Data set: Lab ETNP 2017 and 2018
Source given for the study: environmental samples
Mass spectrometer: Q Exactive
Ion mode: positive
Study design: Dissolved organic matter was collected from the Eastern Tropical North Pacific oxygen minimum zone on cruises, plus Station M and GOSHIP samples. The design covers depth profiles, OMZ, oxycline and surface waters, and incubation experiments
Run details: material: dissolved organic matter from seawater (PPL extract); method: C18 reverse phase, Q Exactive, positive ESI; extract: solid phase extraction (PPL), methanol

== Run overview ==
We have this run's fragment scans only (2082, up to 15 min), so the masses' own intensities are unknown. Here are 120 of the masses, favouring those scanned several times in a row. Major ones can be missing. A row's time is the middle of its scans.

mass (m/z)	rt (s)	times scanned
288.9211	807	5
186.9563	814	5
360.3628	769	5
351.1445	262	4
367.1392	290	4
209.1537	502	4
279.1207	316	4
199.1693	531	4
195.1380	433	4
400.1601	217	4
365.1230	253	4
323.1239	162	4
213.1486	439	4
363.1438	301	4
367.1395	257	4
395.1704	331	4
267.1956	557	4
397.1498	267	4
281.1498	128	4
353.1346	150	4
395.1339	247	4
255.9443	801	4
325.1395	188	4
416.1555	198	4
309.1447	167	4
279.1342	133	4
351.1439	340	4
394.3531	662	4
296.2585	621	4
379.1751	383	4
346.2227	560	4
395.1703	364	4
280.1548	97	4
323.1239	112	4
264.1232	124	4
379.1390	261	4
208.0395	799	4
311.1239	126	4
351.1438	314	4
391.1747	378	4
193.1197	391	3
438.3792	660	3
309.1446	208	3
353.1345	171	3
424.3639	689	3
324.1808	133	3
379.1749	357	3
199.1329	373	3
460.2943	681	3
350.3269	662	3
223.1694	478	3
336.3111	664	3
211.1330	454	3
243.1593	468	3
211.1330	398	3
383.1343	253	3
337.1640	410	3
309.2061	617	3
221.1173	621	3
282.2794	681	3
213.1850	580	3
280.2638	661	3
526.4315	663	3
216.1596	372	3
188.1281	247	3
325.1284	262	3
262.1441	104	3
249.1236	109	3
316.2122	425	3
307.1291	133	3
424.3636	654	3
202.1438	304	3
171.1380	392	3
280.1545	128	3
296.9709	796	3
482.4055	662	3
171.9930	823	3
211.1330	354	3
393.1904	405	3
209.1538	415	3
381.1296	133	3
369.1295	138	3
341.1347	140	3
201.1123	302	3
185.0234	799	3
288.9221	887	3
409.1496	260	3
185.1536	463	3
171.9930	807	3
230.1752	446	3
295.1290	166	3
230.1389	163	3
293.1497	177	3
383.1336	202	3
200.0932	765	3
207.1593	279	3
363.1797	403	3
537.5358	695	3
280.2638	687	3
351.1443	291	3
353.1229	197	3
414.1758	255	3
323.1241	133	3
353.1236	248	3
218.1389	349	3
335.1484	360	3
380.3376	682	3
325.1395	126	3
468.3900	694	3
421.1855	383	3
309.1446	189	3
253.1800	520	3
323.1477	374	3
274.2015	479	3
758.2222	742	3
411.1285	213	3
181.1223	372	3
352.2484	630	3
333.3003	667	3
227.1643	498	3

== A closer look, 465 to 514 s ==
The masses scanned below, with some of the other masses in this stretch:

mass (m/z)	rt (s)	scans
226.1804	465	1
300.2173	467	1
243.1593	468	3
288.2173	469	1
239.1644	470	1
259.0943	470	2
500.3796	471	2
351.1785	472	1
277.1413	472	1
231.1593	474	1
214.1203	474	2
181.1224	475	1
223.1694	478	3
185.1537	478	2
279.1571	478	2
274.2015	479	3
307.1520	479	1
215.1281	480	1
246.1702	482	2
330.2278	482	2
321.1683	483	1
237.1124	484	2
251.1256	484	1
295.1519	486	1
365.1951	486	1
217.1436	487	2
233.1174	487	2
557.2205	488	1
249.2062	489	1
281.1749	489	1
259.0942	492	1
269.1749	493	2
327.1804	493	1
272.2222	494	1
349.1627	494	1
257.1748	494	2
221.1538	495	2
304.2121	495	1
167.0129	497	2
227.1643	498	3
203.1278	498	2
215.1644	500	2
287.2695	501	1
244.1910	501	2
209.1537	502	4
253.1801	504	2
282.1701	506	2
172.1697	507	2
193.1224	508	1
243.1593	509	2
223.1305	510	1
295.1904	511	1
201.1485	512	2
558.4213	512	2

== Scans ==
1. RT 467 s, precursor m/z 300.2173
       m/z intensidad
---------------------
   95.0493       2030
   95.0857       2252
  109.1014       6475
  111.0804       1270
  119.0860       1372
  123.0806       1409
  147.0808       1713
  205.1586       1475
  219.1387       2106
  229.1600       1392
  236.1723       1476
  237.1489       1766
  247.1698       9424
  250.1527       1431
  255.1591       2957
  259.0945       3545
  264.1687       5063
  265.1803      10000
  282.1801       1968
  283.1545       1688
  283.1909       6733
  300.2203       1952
Ion formula probably C16H30NO4+. Another ion of the same compound would help confirm this. Estimated probability 0.85.
Peak formulas, by exact mass:
  95.0493 C6H7O+
  95.0857 C7H11+
  109.1014 C8H13+
  111.0804 C7H11O+
  119.0860 C9H11+
  123.0806 C8H11O+
  147.0808 C10H11O+
  205.1586 C14H21O+
  219.1387 C14H19O2+
  237.1489 C14H21O3+
  247.1698 C16H23O2+ (loss of 2 H2O + NH3)
  255.1591 C14H23O4+ (loss of C2H7N)
  265.1803 C16H25O3+ (loss of H2O + NH3)
  283.1909 C16H27O4+ (loss of NH3)
  300.2203 precursor

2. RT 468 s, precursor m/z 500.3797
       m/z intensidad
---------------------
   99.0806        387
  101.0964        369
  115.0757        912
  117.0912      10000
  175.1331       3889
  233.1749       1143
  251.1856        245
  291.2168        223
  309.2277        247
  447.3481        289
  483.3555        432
[M+NH4]+ of C24H50O9, probably PPG (8), CC(O)COC(C)COC(C)COC(C)COC(C)COC(C)COC(C)COC(C)CO. Estimated probability 0.77. Likely class: Organooxygen compounds.
Candidates for C24H50O9 [M+NH4]+, with the chance of each:
  PPG (8), CC(O)COC(C)COC(C)COC(C)COC(C)COC(C)COC(C)COC(C)CO, p=77%
  OCCCOCCCOCCCOCCCOCCCOCCCOCCCOCCCO, p=5%
  CC(O)COC(C)COC(C)COC(C)COCC(C)OCC(C)OCC(C)OCC(C)O, p=4%
  other, p=14%
Peak formulas, by exact mass:
  115.0757 C6H11O2+
  117.0912 C6H13O2+
  175.1331 C9H19O3+
  233.1749 C12H25O4+

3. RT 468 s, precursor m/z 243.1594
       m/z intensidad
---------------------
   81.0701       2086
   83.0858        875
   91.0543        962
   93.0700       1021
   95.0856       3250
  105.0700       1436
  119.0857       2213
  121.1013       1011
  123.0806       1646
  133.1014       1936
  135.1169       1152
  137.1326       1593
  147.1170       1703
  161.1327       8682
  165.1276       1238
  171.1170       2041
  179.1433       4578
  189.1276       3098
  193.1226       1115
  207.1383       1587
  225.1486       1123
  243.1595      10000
Likely formula C13H22O4 ([M+H]+, ion C13H23O4+). Estimated probability 0.97. Likely class: Fatty Acyls.
Peak formulas, by exact mass:
  81.0701 C6H9+
  83.0858 C6H11+
  91.0543 C7H7+
  93.0700 C7H9+
  95.0856 C7H11+
  105.0700 C8H9+
  119.0857 C9H11+
  121.1013 C9H13+
  123.0806 C8H11O+
  133.1014 C10H13+
  135.1169 C10H15+
  137.1326 C10H17+
  147.1170 C11H15+
  161.1327 C12H17+
  165.1276 C11H17O+ (loss of C2H6O3)
  171.1170 C13H15+
  179.1433 C12H19O+ (loss of CH2O2 + H2O)
  189.1276 C13H17O+ (loss of 3 H2O)
  193.1226 C12H17O2+
  207.1383 C13H19O2+ (loss of 2 H2O)
  225.1486 C13H21O3+ (loss of H2O)
  243.1595 precursor

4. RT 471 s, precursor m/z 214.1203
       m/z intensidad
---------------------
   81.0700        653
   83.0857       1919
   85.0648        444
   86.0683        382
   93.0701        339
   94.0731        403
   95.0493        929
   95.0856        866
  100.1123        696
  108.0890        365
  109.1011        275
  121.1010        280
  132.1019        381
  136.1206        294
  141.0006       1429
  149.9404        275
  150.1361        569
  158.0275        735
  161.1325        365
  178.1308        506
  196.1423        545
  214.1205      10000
[M+Na]+ of C12H17NO, probably DEET, CCN(CC)C(=O)c1cccc(C)c1. Estimated probability 0.84. Likely class: Benzene and substituted derivatives. Another ion of the same compound would help confirm this.
Peak formulas, by exact mass:
  81.0700 C6H9+
  83.0857 C6H11+
  85.0648 C5H9O+
  93.0701 C7H9+ (piece *c1cccc(C)c1)
  95.0493 C6H7O+
  95.0856 C7H11+
  100.1123 C6H14N+
  109.1011 C8H13+
  121.1010 C9H13+ (loss of C3H4NNaO)
  161.1325 C12H17+ (loss of NNaO)
  214.1205 precursor

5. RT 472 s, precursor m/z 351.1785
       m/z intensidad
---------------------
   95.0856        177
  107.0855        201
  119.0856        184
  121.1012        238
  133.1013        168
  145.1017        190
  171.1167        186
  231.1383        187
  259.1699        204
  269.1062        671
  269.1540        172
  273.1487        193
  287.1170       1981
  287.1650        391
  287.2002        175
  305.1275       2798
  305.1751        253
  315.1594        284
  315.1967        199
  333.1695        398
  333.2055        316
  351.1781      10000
Ion formula probably C17H28NaO6+. This spectrum alone may not be enough to confirm it.

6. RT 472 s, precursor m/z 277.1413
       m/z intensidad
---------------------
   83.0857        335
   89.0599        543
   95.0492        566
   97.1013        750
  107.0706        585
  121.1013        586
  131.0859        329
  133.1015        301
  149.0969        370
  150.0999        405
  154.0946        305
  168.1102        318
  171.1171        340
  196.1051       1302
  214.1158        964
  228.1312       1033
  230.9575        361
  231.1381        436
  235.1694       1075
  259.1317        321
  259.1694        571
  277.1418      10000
Composition C14H22NaO4+; not identified further. Another ion of the same compound would help confirm this. Estimated probability 0.94.
Peak formulas, by exact mass:
  83.0857 C6H11+
  95.0492 C6H7O+
  97.1013 C7H13+
  107.0706 C4H11O3+
  121.1013 C9H13+
  131.0859 C10H11+
  133.1015 C10H13+
  149.0969 C10H13O+
  171.1171 C13H15+
  277.1418 precursor

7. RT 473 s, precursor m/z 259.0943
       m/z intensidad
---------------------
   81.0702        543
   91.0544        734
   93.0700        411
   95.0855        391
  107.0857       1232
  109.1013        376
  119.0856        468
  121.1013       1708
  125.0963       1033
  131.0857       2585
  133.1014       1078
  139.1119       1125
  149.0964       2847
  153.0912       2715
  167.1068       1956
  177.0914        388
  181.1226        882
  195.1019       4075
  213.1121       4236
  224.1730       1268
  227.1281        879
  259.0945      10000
Likely formula C13H16O4 ([M+Na]+, ion C13H16NaO4+). A better scan would help confirm this. Estimated probability 0.73.
Peak formulas, by exact mass:
  81.0702 C6H9+
  91.0544 C7H7+
  93.0700 C7H9+
  95.0855 C7H11+
  107.0857 C8H11+
  109.1013 C8H13+
  119.0856 C9H11+
  121.1013 C9H13+
  125.0963 C8H13O+
  131.0857 C10H11+
  133.1014 C10H13+
  139.1119 C9H15O+
  149.0964 C10H13O+
  153.0912 C9H13O2+
  167.1068 C10H15O2+ (loss of C3HNaO2)
  177.0914 C11H13O2+ (loss of C2H3NaO2)
  195.1019 C11H15O3+ (loss of C2HNaO)
  259.0945 precursor

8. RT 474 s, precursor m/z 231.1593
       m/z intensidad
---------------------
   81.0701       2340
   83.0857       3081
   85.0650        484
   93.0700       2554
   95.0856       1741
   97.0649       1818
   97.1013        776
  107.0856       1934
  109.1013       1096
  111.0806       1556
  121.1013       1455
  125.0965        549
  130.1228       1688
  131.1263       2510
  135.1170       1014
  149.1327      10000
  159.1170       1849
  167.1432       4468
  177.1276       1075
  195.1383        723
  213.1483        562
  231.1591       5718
Likely Dodecanedioic acid, O=C(O)CCCCCCCCCCC(=O)O or a close isomer (C12H22O4, [M+H]+). Estimated probability 0.75. Likely class: Fatty Acyls.
Candidates for C12H22O4 [M+H]+, with the chance of each:
  Dodecanedioic acid, O=C(O)CCCCCCCCCCC(=O)O, p=37%
  other, p=63%
Peak formulas, by exact mass:
  81.0701 C6H9+
  83.0857 C6H11+
  85.0650 C5H9O+
  93.0700 C7H9+
  95.0856 C7H11+
  97.0649 C6H9O+
  97.1013 C7H13+
  107.0856 C8H11+
  109.1013 C8H13+
  111.0806 C7H11O+
  121.1013 C9H13+
  125.0965 C8H13O+
  135.1170 C10H15+
  149.1327 C11H17+
  159.1170 C12H15+
  167.1432 C11H19O+ (loss of CH2O2 + H2O)
  177.1276 C12H17O+ (loss of 3 H2O)
  195.1383 C12H19O2+ (loss of 2 H2O)
  213.1483 C12H21O3+ (loss of H2O)
  231.1591 precursor

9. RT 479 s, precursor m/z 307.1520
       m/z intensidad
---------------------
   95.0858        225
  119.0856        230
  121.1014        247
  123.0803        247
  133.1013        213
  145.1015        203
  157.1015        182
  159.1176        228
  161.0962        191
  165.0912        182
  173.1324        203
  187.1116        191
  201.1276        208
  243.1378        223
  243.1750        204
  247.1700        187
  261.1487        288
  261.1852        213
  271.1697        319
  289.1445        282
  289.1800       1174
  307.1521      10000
Composition C15H24NaO5+; not identified further. Another ion of the same compound would help confirm this. Estimated probability 0.96.
Peak formulas, by exact mass:
  95.0858 C7H11+
  119.0856 C9H11+
  121.1014 C9H13+
  123.0803 C8H11O+
  133.1013 C10H13+
  145.1015 C11H13+
  157.1015 C12H13+
  159.1176 C12H15+
  161.0962 C11H13O+
  165.0912 C10H13O2+
  173.1324 C13H17+
  187.1116 C13H15O+
  201.1276 C14H17O+
  307.1521 precursor

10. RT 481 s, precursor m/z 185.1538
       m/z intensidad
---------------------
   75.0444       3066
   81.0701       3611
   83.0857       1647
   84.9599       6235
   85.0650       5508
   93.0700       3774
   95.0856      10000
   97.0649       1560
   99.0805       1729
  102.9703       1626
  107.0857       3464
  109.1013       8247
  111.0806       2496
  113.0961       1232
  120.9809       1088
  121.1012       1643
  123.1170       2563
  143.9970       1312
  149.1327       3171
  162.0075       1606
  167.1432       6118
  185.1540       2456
Likely formula C11H20O2 ([M+H]+, ion C11H21O2+). Estimated probability 0.88.
Peak formulas, by exact mass:
  75.0444 C3H7O2+
  81.0701 C6H9+
  83.0857 C6H11+
  85.0650 C5H9O+
  93.0700 C7H9+
  95.0856 C7H11+ (loss of C4H10O2)
  97.0649 C6H9O+ (loss of C5H12O)
  99.0805 C6H11O+ (loss of C5H10O)
  107.0857 C8H11+
  109.1013 C8H13+ (loss of C3H8O2)
  111.0806 C7H11O+ (loss of C4H10O)
  113.0961 C7H13O+ (loss of C4H8O)
  121.1012 C9H13+
  123.1170 C9H15+ (loss of C2H6O2)
  149.1327 C11H17+ (loss of 2 H2O)
  167.1432 C11H19O+ (loss of H2O)
  185.1540 precursor

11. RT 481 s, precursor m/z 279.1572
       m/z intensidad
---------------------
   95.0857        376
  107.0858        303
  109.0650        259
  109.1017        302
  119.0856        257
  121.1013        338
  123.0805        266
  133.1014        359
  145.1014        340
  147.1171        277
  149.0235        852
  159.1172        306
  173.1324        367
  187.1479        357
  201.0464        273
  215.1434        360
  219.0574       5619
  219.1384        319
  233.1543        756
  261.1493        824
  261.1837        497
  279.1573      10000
Composition C14H24NaO4+; not identified further. Another ion of the same compound would help confirm this.

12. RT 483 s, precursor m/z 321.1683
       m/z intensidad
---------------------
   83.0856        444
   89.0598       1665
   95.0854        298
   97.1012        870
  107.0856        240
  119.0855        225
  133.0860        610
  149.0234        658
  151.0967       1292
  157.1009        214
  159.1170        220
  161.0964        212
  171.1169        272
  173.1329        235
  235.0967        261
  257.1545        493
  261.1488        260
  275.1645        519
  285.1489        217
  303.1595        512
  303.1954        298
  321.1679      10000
Low-mass fragments fit 173.1329 C13H17+, 171.1169 C13H15+, 159.1170 C12H15+, 157.1009 C12H13+, 151.0967 C6H15O4+, 133.0860 C6H13O3+, 119.0855 C9H11+, 107.0856 C8H11+, 97.1012 C7H13+, 95.0854 C7H11+, 89.0598 C4H9O2+, 83.0856 C6H11+. Often a marker: 133.0860 (polyethylene glycol unit), 89.0598 (polyethylene glycol unit); isomers are possible. Candidate ion formulas, none certain: C16H26NaO5+, score 0.12. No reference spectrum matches.

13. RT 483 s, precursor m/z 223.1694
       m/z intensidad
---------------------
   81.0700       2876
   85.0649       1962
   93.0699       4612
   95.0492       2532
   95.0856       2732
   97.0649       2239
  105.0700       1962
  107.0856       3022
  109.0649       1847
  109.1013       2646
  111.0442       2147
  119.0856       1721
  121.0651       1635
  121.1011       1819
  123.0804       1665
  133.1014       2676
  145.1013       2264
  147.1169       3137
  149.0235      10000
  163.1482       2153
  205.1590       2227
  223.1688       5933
Composition C14H23O2+; not identified further. Estimated probability 1.00.
Peak formulas, by exact mass:
  81.0700 C6H9+
  85.0649 C5H9O+
  93.0699 C7H9+
  95.0492 C6H7O+
  95.0856 C7H11+
  97.0649 C6H9O+
  105.0700 C8H9+
  107.0856 C8H11+
  109.0649 C7H9O+
  109.1013 C8H13+
  111.0442 C6H7O2+
  119.0856 C9H11+
  121.0651 C8H9O+
  121.1011 C9H13+
  123.0804 C8H11O+
  133.1014 C10H13+ (loss of C4H10O2)
  145.1013 C11H13+
  147.1169 C11H15+ (loss of C3H8O2)
  163.1482 C12H19+ (loss of C2H4O2)
  205.1590 C14H21O+ (loss of H2O)
  223.1688 precursor

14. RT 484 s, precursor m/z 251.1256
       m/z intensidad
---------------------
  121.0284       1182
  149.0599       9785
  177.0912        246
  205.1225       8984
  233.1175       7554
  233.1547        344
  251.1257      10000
Ion formula probably C12H20NaO4+. A better scan would help confirm this.

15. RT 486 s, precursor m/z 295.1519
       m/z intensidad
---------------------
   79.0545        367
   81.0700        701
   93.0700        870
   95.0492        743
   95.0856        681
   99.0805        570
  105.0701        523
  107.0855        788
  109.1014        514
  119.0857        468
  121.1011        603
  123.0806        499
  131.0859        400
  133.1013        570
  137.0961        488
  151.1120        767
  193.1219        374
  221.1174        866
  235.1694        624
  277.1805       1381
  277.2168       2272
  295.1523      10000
Ion formula probably C14H24NaO5+. Another ion of the same compound would help confirm this. Estimated probability 0.79.
Peak formulas, by exact mass:
  79.0545 C6H7+
  81.0700 C6H9+
  93.0700 C7H9+
  95.0492 C6H7O+
  95.0856 C7H11+
  99.0805 C6H11O+
  105.0701 C8H9+
  107.0855 C8H11+
  109.1014 C8H13+
  119.0857 C9H11+
  121.1011 C9H13+
  123.0806 C8H11O+
  131.0859 C10H11+
  133.1013 C10H13+
  137.0961 C9H13O+
  151.1120 C10H15O+
  193.1219 C12H17O2+
  221.1174 C13H17O3+
  295.1523 precursor

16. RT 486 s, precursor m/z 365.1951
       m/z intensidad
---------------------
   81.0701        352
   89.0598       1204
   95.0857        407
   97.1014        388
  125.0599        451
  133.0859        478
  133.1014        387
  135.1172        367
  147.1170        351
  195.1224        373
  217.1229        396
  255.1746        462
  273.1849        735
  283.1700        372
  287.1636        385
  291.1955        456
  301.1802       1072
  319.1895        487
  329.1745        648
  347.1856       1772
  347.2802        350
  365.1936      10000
Mass differences fit H2O to 347.1856, 2 H2O to 329.1745, CH2O2 to 319.1895, CH2O2 + H2O to 301.1802. Candidate ion formulas, none certain: C20H29O6+, score 0.89. The first would be C20H28O6 as [M+H]+. If C20H29O6+: fragment formulas: 347.1856 C20H27O5+, 329.1745 C20H25O4+, 301.1802 C19H25O3+, 291.1955 C18H27O3+, 287.1636 C18H23O3+, 283.1700 C19H23O2+, 273.1849 C18H25O2+, 255.1746 C18H23O+, 217.1229 C14H17O2+, 195.1224 C8H19O5+, 147.1170 C11H15+, 135.1172 C10H15+, 133.1014 C10H13+, 133.0859 C6H13O3+, 125.0599 C7H9O2+, 97.1014 C7H13+, 95.0857 C7H11+, 89.0598 C4H9O2+, 81.0701 C6H9+. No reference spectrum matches.

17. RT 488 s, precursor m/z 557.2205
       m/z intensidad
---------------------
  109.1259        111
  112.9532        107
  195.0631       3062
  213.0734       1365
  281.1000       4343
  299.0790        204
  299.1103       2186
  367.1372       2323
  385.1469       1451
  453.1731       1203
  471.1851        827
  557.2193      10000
Tentatively CC(O)CC(=O)OC(C)CC(=O)OC(C)CC(=O)OC(C)CC(=O)OC(C)CC(=O)OC(C)CC(=O)O (C24H38O13, [M+Na]+). Estimated probability 0.68. Likely class: Carboxylic acids and derivatives.
Candidates for C24H38O13 [M+Na]+, with the chance of each:
  CC(O)CC(=O)OC(C)CC(=O)OC(C)CC(=O)OC(C)CC(=O)OC(C)CC(=O)OC(C)CC(=O)O, p=68%
  other, p=32%
Peak formulas, by exact mass:
  195.0631 C8H12NaO4+
  213.0734 C8H14NaO5+
  281.1000 C12H18NaO6+
  299.1103 C12H20NaO7+
  367.1372 C16H24NaO8+
  385.1469 C16H26NaO9+
  453.1731 C20H30NaO10+
  471.1851 C20H32NaO11+ (loss of C4H6O2)
  557.2193 precursor

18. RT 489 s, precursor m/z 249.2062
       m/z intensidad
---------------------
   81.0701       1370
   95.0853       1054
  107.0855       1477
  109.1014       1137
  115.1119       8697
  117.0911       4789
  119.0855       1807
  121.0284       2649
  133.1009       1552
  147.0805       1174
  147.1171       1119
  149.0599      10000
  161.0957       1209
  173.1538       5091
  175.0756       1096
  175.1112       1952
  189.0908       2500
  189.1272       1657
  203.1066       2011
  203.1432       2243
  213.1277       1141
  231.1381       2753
Likely formula C13H28O4 ([M+H]+, ion C13H29O4+).

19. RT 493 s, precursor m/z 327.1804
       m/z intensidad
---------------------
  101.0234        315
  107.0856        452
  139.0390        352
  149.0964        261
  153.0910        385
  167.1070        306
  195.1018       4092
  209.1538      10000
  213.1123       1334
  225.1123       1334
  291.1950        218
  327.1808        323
Likely formula C17H26O6 ([M+H]+, ion C17H27O6+). Estimated probability 0.80.
Peak formulas, by exact mass:
  107.0856 C8H11+
  195.1018 C11H15O3+
  209.1538 C13H21O2+
  213.1123 C11H17O4+
  225.1123 C12H17O4+
  327.1808 precursor

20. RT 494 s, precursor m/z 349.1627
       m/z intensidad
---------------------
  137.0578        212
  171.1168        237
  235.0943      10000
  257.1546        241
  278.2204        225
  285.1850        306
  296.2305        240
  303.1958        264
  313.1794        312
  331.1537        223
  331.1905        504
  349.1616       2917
Ion formula probably C17H26NaO6+. Estimated probability 0.53.
Peak formulas, by exact mass:
  235.0943 C11H16NaO4+
  349.1616 precursor

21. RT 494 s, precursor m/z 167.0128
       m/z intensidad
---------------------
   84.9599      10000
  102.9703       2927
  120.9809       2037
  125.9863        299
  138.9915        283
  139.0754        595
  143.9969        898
Reads as inorganic or metal-containing ion. Estimated probability 0.80.

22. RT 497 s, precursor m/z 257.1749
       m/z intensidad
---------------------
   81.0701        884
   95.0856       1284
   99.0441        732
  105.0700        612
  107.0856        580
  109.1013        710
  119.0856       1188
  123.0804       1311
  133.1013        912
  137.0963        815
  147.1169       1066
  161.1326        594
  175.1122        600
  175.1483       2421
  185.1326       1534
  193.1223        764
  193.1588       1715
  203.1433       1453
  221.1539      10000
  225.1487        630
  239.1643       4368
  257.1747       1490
A weak lead: FA 14:2;O2, C14H24O4, [M+H]+. Estimated probability 0.64.
Peak formulas, by exact mass:
  81.0701 C6H9+
  95.0856 C7H11+
  99.0441 C5H7O2+
  105.0700 C8H9+
  107.0856 C8H11+
  109.1013 C8H13+
  119.0856 C9H11+
  123.0804 C8H11O+
  133.1013 C10H13+
  137.0963 C9H13O+
  147.1169 C11H15+
  161.1326 C12H17+
  175.1122 C12H15O+
  175.1483 C13H19+
  185.1326 C14H17+
  193.1223 C12H17O2+
  193.1588 C13H21O+ (loss of CH2O2 + H2O)
  203.1433 C14H19O+ (loss of 3 H2O)
  221.1539 C14H21O2+ (loss of 2 H2O)
  225.1487 C13H21O3+ (loss of CH4O)
  239.1643 C14H23O3+ (loss of H2O)
  257.1747 precursor

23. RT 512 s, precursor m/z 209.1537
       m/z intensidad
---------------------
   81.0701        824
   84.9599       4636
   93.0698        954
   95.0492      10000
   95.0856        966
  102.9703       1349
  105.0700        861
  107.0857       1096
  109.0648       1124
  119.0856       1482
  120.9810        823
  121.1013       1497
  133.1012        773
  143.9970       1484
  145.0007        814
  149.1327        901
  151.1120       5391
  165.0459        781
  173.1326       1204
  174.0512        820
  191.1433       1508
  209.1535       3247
Likely formula C13H20O2 ([M+H]+, ion C13H21O2+). Estimated probability 0.78.
Peak formulas, by exact mass:
  81.0701 C6H9+
  93.0698 C7H9+
  95.0492 C6H7O+
  95.0856 C7H11+
  105.0700 C8H9+
  107.0857 C8H11+
  109.0648 C7H9O+
  119.0856 C9H11+ (loss of C4H10O2)
  121.1013 C9H13+ (loss of C4H8O2)
  133.1012 C10H13+ (loss of C3H8O2)
  149.1327 C11H17+ (loss of C2H4O2)
  151.1120 C10H15O+ (loss of C3H6O)
  173.1326 C13H17+ (loss of 2 H2O)
  191.1433 C13H19O+ (loss of H2O)
  209.1535 precursor

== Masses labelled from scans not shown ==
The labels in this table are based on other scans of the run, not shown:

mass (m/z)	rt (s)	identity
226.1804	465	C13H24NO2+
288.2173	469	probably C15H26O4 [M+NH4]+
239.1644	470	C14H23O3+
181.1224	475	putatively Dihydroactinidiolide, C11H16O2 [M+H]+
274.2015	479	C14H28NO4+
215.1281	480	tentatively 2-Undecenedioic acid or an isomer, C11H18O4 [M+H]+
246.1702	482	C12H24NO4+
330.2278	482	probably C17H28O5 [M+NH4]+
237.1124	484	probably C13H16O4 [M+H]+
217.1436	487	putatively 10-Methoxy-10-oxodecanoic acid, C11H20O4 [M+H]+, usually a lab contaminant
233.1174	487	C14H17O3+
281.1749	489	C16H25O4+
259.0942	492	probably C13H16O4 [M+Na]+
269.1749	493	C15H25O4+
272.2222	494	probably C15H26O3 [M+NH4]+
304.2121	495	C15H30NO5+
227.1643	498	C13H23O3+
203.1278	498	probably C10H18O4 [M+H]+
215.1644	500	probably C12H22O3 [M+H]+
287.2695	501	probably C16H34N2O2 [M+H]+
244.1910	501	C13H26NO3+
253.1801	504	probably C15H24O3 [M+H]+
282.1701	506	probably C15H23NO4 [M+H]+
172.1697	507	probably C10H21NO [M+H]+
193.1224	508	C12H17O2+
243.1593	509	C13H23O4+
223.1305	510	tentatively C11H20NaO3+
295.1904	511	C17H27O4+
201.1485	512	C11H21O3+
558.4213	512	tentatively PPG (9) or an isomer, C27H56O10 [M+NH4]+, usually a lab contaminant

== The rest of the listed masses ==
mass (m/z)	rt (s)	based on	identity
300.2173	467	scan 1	tentatively C16H30NO4+
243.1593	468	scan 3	probably C13H22O4 [M+H]+
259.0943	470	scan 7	probably C13H16O4 [M+Na]+
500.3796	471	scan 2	likely PPG (8), C24H50O9 [M+NH4]+, usually a lab contaminant
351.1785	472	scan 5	tentatively C17H28NaO6+
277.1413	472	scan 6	probably C14H22NaO4+
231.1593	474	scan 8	likely Dodecanedioic acid or an isomer, C12H22O4 [M+H]+
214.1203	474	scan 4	likely DEET, C12H17NO [M+Na]+
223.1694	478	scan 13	C14H23O2+
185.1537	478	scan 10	probably C11H20O2 [M+H]+
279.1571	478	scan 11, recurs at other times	probably C14H24NaO4+ (perhaps background, or a peak's tail)
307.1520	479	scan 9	probably C15H24NaO5+
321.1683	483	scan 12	unassigned
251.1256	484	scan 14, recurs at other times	tentatively C12H20NaO4+ (perhaps background, or a peak's tail)
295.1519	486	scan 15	tentatively C14H24NaO5+
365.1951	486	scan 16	unassigned
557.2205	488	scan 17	tentatively CC(O)CC(=O)OC(C)CC(=O)OC(C)CC(=O)OC(C)CC(=O)OC(C)CC(=O)OC(C)CC(=O)O, C24H38O13 [M+Na]+, usually a lab contaminant
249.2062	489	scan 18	probably C13H28O4 [M+H]+
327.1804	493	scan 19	probably C17H26O6 [M+H]+
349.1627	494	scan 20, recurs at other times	tentatively C17H26NaO6+ (perhaps background, or a peak's tail)
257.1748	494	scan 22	tentatively FA 14:2;O2, C14H24O4 [M+H]+
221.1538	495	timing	probably [M+H-2H2O]+ of the molecule that gives 257.1748 (tentatively FA 14:2;O2)
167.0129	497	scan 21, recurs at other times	probably an inorganic or metal-containing ion (perhaps background, or a peak's tail)
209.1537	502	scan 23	probably C13H20O2 [M+H]+

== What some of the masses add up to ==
- At 494 s, 2 masses probably come from one molecule, tentatively FA 14:2;O2 (C14H24O4): 257.1748 [M+H]+ and 221.1538 [M+H-2H2O]+.